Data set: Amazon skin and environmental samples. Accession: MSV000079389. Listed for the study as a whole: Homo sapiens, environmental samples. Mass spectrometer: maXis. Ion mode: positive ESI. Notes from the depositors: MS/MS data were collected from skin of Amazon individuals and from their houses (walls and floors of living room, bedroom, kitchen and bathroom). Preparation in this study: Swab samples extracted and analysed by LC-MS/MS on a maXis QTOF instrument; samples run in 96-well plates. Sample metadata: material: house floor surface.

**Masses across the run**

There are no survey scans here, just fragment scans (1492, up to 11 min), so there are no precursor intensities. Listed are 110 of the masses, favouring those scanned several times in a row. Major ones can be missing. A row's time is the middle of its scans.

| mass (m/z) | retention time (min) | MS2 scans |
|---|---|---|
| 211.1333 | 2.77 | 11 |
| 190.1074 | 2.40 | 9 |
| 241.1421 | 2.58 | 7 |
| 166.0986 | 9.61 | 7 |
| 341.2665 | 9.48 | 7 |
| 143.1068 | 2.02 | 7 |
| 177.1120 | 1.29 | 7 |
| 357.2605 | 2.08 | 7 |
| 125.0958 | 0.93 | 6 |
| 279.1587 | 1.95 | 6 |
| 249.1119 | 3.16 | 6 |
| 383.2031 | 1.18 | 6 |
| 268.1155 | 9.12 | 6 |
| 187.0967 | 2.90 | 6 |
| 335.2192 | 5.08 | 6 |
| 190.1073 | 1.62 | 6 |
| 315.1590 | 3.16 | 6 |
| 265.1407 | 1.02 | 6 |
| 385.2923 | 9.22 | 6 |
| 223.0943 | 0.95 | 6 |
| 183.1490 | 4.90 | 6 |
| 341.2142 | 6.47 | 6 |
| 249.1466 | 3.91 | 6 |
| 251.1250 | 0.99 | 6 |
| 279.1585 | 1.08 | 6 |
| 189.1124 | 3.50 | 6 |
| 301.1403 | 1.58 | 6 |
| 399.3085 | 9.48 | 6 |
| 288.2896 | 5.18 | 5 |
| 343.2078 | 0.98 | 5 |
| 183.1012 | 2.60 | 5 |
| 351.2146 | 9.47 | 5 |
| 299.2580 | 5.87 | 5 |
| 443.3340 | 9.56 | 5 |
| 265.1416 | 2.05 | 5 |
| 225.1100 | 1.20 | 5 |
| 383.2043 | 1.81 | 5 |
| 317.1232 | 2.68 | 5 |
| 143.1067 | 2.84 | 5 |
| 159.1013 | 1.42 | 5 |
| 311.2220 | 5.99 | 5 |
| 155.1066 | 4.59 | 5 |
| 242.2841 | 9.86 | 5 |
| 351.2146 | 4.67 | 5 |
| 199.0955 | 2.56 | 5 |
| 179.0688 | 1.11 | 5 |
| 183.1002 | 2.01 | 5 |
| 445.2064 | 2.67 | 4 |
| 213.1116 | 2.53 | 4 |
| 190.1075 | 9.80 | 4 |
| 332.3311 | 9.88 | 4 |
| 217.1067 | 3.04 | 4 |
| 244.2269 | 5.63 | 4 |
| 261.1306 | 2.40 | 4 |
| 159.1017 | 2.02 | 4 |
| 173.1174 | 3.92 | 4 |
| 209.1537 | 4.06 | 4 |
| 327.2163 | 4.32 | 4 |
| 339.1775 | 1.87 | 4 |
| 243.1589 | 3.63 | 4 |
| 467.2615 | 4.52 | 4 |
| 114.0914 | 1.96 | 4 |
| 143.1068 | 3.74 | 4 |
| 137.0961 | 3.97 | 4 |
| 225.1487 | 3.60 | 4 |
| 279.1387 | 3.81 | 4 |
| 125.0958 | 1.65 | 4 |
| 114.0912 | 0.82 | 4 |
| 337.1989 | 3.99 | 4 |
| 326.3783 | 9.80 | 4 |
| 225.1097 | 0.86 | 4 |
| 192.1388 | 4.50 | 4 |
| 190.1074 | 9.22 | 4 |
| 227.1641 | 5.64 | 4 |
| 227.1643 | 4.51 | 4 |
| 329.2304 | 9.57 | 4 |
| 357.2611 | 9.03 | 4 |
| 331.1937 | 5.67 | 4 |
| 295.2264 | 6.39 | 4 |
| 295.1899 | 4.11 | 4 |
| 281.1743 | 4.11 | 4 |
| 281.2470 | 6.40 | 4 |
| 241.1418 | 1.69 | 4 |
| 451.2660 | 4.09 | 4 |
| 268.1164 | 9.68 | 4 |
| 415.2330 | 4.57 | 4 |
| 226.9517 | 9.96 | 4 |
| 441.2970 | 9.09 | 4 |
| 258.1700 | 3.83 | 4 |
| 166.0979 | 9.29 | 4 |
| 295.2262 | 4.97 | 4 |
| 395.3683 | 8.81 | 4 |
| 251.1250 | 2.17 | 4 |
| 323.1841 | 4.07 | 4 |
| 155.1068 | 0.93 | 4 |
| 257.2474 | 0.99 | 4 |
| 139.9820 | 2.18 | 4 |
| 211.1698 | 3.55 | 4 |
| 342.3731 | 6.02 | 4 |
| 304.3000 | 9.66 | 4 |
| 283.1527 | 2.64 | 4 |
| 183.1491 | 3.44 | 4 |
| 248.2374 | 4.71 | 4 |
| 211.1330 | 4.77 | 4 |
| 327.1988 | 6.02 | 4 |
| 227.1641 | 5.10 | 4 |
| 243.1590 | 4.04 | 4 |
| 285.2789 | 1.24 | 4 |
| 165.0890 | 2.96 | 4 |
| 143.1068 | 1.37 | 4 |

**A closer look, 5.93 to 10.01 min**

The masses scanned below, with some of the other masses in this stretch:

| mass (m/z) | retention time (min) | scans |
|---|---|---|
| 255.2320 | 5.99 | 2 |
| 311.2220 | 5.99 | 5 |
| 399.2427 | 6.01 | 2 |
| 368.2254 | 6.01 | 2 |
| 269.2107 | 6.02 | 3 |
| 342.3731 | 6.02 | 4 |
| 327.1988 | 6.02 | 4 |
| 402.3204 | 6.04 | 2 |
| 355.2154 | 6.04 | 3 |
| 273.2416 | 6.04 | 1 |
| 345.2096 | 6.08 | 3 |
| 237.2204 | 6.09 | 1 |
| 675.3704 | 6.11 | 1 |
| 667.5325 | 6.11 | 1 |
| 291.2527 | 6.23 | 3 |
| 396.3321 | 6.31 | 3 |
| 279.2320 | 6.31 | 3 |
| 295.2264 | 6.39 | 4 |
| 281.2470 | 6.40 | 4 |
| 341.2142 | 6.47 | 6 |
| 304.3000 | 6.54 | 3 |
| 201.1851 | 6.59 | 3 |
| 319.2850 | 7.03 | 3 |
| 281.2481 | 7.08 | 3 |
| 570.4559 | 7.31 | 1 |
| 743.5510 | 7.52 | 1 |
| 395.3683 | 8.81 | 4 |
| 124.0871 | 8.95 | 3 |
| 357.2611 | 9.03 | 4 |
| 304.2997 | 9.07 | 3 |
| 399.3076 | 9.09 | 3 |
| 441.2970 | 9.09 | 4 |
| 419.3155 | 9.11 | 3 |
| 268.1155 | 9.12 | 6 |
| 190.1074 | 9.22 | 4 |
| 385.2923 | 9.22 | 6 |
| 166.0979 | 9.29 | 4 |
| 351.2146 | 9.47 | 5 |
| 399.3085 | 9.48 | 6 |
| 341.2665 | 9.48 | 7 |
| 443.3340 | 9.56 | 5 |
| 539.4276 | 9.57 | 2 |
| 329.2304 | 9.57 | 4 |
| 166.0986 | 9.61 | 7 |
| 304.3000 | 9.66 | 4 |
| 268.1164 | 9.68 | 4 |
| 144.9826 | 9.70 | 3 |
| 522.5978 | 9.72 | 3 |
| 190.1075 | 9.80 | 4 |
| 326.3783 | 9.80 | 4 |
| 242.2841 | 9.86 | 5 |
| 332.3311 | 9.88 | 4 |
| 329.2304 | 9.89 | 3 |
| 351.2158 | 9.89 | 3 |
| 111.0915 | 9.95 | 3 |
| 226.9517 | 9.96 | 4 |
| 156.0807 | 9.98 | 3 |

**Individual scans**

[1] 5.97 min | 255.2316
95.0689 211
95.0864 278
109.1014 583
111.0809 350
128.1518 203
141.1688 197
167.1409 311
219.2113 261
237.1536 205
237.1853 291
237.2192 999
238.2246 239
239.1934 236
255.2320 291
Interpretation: Composition C16H31O2+; not identified further.

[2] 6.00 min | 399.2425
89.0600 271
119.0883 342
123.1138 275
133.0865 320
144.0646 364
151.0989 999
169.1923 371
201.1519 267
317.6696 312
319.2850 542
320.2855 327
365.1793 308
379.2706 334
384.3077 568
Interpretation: Composition C18H39O7S+; not identified further. This scan alone may not settle the call. Much of the strong signal is not assigned to this ion.

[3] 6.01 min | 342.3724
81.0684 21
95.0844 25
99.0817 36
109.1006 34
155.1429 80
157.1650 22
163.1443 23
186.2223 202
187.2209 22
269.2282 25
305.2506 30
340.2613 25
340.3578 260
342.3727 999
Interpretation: Tentative composition C22H48NO+. The call may need more than this one scan.

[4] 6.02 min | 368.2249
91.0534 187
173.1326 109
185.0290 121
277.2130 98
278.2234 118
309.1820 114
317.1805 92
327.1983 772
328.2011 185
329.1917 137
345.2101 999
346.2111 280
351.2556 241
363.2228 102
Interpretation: Fragments with one fitting formula: 173.1326 C13H17+.

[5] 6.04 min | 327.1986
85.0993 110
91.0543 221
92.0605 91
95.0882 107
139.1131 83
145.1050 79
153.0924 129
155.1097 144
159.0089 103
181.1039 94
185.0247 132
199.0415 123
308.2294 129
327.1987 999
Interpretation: Tentative composition C18H31O3S+. This scan alone may not settle the call.

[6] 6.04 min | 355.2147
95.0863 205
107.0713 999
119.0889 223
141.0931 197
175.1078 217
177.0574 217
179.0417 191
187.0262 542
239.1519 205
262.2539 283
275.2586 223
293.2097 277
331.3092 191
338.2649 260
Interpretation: Tentative composition C16H35O6S+. This scan alone may not settle the call. Much of the strong signal is not assigned to this ion.

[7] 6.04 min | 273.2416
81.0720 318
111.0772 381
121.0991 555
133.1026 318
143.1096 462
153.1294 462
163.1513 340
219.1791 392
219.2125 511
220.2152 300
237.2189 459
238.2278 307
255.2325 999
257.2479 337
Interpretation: Tentative composition C16H33O3+. Much of the strong signal is not assigned to this ion.

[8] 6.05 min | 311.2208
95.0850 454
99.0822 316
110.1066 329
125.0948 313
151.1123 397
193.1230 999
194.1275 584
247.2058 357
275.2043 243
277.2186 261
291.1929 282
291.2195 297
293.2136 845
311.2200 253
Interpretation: Composition C18H31O4+; not identified further. This scan alone may not settle the call.

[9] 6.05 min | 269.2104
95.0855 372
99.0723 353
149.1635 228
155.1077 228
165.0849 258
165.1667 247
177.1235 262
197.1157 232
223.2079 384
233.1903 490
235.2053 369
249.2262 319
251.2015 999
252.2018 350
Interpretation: Tentative composition C16H29O3+. Much of the strong signal is not assigned to this ion.

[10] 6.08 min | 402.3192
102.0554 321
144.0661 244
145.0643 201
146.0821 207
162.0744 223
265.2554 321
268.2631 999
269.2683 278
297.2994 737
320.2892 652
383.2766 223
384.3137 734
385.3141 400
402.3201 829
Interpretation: Tentative composition C22H44NO5+. This scan alone may not settle the call.

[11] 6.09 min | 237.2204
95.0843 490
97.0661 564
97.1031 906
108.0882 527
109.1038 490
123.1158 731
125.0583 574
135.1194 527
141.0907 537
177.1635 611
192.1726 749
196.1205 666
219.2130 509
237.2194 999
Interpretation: Unassigned.

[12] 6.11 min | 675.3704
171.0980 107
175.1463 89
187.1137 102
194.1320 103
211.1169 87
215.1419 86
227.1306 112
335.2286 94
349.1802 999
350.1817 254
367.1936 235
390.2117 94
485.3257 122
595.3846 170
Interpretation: Tentative composition C36H60NaO6S2+. This ion alone may not settle the call. Estimated probability 0.83.
Fragment ions: 211.1169 = C8H19O6+

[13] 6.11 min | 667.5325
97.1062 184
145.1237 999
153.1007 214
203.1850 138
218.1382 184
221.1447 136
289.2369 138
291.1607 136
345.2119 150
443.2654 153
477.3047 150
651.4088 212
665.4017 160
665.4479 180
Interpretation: Unknown.

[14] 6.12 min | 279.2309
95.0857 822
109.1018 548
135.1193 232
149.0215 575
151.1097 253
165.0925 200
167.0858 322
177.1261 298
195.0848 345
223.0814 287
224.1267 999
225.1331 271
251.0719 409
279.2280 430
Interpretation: Composition C18H31O2+; not identified further. This scan alone may not settle the call. Much of the strong signal is not assigned to this ion.

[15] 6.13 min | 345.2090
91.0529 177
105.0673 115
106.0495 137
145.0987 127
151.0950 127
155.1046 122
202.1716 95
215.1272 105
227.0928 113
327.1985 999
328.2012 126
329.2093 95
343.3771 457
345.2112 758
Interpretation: Losses from the precursor: H2O to 327.1985. Fragments with one fitting formula: 106.0495 C3H8NO3+.

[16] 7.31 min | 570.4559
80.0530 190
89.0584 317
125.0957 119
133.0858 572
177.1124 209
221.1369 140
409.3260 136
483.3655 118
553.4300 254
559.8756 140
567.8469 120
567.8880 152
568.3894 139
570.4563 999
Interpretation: Losses from the precursor: NH3 to 553.4300.

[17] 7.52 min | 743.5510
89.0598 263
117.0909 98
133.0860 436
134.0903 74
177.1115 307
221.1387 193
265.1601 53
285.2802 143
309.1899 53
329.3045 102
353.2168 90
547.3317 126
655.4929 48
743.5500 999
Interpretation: Tentatively CCCCCCCCCCCCCCOCCOCCOCCOCCOCCOCCOCCOCCOCCOCCOCCOCCO or a related isomer (C38H78O13, [M+H]+). Estimated probability 0.50. Class: Organooxygen compounds.
Fragment ions: 743.5500 = C38H79O13+ (precursor) | 547.3317 = C24H51O13+ loss of C14H28 | 353.2168 = C16H33O8+ | 329.3045 = C20H41O3+ | 309.1899 = C14H29O7+ | 285.2802 = C18H37O2+ | 265.1601 = C19H21O+ | 221.1387 = C10H21O5+ | 177.1115 = C8H17O4+ | 133.0860 = C6H13O3+ | 117.0909 = C6H13O2+ | 89.0598 = C4H9O2+
Chance of each structure for C38H78O13 [M+H]+: CCCCCCCCCCCCCCOCCOCCOCCOCCOCCOCCOCCOCCOCCOCCOCCOCCO (27%) | other (73%)

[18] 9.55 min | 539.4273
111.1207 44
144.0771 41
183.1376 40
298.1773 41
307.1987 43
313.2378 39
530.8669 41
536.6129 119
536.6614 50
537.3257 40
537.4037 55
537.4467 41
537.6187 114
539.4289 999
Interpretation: Not annotated.

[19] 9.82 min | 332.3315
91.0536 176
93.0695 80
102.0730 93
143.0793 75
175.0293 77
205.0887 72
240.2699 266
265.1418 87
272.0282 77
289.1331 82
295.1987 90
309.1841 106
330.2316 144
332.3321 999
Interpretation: Tentatively Benzyl-dimethyl-tetradecylammonium, CCCCCCCCCCCCCC[N+](C)(C)Cc1ccccc1 or a related isomer (C23H42N, [M]+).

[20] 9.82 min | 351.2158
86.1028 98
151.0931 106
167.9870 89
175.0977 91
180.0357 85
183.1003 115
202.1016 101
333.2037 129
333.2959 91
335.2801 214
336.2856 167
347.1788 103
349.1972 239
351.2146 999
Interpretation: Tentative composition C20H31O5+. The call may need more than this one scan.

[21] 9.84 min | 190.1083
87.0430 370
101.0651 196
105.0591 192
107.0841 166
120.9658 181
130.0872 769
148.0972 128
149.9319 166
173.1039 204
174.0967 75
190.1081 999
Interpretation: Tentative composition C8H16NO4+. Estimated probability 0.68.
Fragment ions: 190.1081 = C8H16NO4+ (precursor) | 148.0972 = C6H14NO3+ loss of C2H2O | 130.0872 = C6H12NO2+ loss of C2H4O2 | 87.0430 = C4H7O2+ loss of C4H9NO2

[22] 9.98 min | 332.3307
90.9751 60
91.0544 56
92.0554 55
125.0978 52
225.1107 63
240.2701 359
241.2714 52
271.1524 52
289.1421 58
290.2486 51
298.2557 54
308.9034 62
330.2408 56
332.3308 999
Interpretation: Tentatively Benzyl-dimethyl-tetradecylammonium, CCCCCCCCCCCCCC[N+](C)(C)Cc1ccccc1 or a related isomer (C23H42N, [M]+).

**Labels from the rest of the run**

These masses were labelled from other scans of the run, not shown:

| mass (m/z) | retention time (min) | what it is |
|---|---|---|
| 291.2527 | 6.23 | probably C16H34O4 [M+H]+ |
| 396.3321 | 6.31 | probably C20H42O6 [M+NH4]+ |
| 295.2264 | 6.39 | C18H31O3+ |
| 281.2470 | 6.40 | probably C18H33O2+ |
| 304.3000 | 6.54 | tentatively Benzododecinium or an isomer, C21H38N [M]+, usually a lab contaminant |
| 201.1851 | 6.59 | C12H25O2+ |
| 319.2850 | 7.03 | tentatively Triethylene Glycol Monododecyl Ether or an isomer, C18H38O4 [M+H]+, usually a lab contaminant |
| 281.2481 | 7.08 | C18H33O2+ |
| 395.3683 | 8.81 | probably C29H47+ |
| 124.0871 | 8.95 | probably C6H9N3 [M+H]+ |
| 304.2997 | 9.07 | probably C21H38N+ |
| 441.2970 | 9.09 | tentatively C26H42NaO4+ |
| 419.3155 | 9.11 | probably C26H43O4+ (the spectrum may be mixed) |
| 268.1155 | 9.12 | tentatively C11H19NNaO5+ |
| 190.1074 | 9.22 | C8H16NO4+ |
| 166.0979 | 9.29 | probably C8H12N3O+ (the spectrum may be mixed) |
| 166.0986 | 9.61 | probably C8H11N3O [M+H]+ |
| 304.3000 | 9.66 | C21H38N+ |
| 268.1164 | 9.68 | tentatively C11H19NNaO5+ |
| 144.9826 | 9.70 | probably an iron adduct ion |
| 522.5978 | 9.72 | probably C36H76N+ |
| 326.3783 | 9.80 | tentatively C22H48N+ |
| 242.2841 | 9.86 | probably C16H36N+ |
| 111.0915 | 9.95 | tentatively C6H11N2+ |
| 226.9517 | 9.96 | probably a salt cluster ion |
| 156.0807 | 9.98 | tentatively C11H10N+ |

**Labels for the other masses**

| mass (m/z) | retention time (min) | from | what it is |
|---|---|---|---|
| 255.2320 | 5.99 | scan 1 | probably C16H31O2+ |
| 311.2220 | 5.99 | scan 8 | probably C18H31O4+ |
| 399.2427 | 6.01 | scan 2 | probably C18H39O7S+ (the spectrum may be mixed) |
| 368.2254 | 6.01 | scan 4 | unassigned |
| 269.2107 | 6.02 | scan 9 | tentatively C16H29O3+ (the spectrum may be mixed) |
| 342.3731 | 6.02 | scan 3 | tentatively C22H48NO+ |
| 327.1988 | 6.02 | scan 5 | tentatively C18H31O3S+ |
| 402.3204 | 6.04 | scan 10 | tentatively C22H44NO5+ |
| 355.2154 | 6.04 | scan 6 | tentatively C16H35O6S+ (the spectrum may be mixed) |
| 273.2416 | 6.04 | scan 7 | tentatively C16H33O3+ (the spectrum may be mixed) |
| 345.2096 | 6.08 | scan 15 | unassigned |
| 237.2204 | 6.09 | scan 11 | unassigned |
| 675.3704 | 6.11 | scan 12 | tentatively C36H60NaO6S2+ |
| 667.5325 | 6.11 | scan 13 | unassigned |
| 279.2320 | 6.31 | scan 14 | probably C18H31O2+ (the spectrum may be mixed) |
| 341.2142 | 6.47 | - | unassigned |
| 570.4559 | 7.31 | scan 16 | unassigned |
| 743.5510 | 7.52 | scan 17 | tentatively CCCCCCCCCCCCCCOCCOCCOCCOCCOCCOCCOCCOCCOCCOCCOCCOCCO or an isomer, C38H78O13 [M+H]+, usually a lab contaminant |
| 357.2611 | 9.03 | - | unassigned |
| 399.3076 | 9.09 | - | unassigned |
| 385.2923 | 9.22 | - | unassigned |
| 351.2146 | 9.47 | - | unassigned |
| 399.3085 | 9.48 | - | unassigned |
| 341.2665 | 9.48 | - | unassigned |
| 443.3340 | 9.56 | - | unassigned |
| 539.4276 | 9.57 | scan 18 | unassigned |
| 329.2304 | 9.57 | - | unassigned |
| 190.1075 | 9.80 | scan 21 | tentatively C8H16NO4+ |
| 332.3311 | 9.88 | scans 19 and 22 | tentatively Benzyl-dimethyl-tetradecylammonium or an isomer, C23H42N [M]+, usually a lab contaminant |
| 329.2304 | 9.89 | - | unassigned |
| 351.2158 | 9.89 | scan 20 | tentatively C20H31O5+ |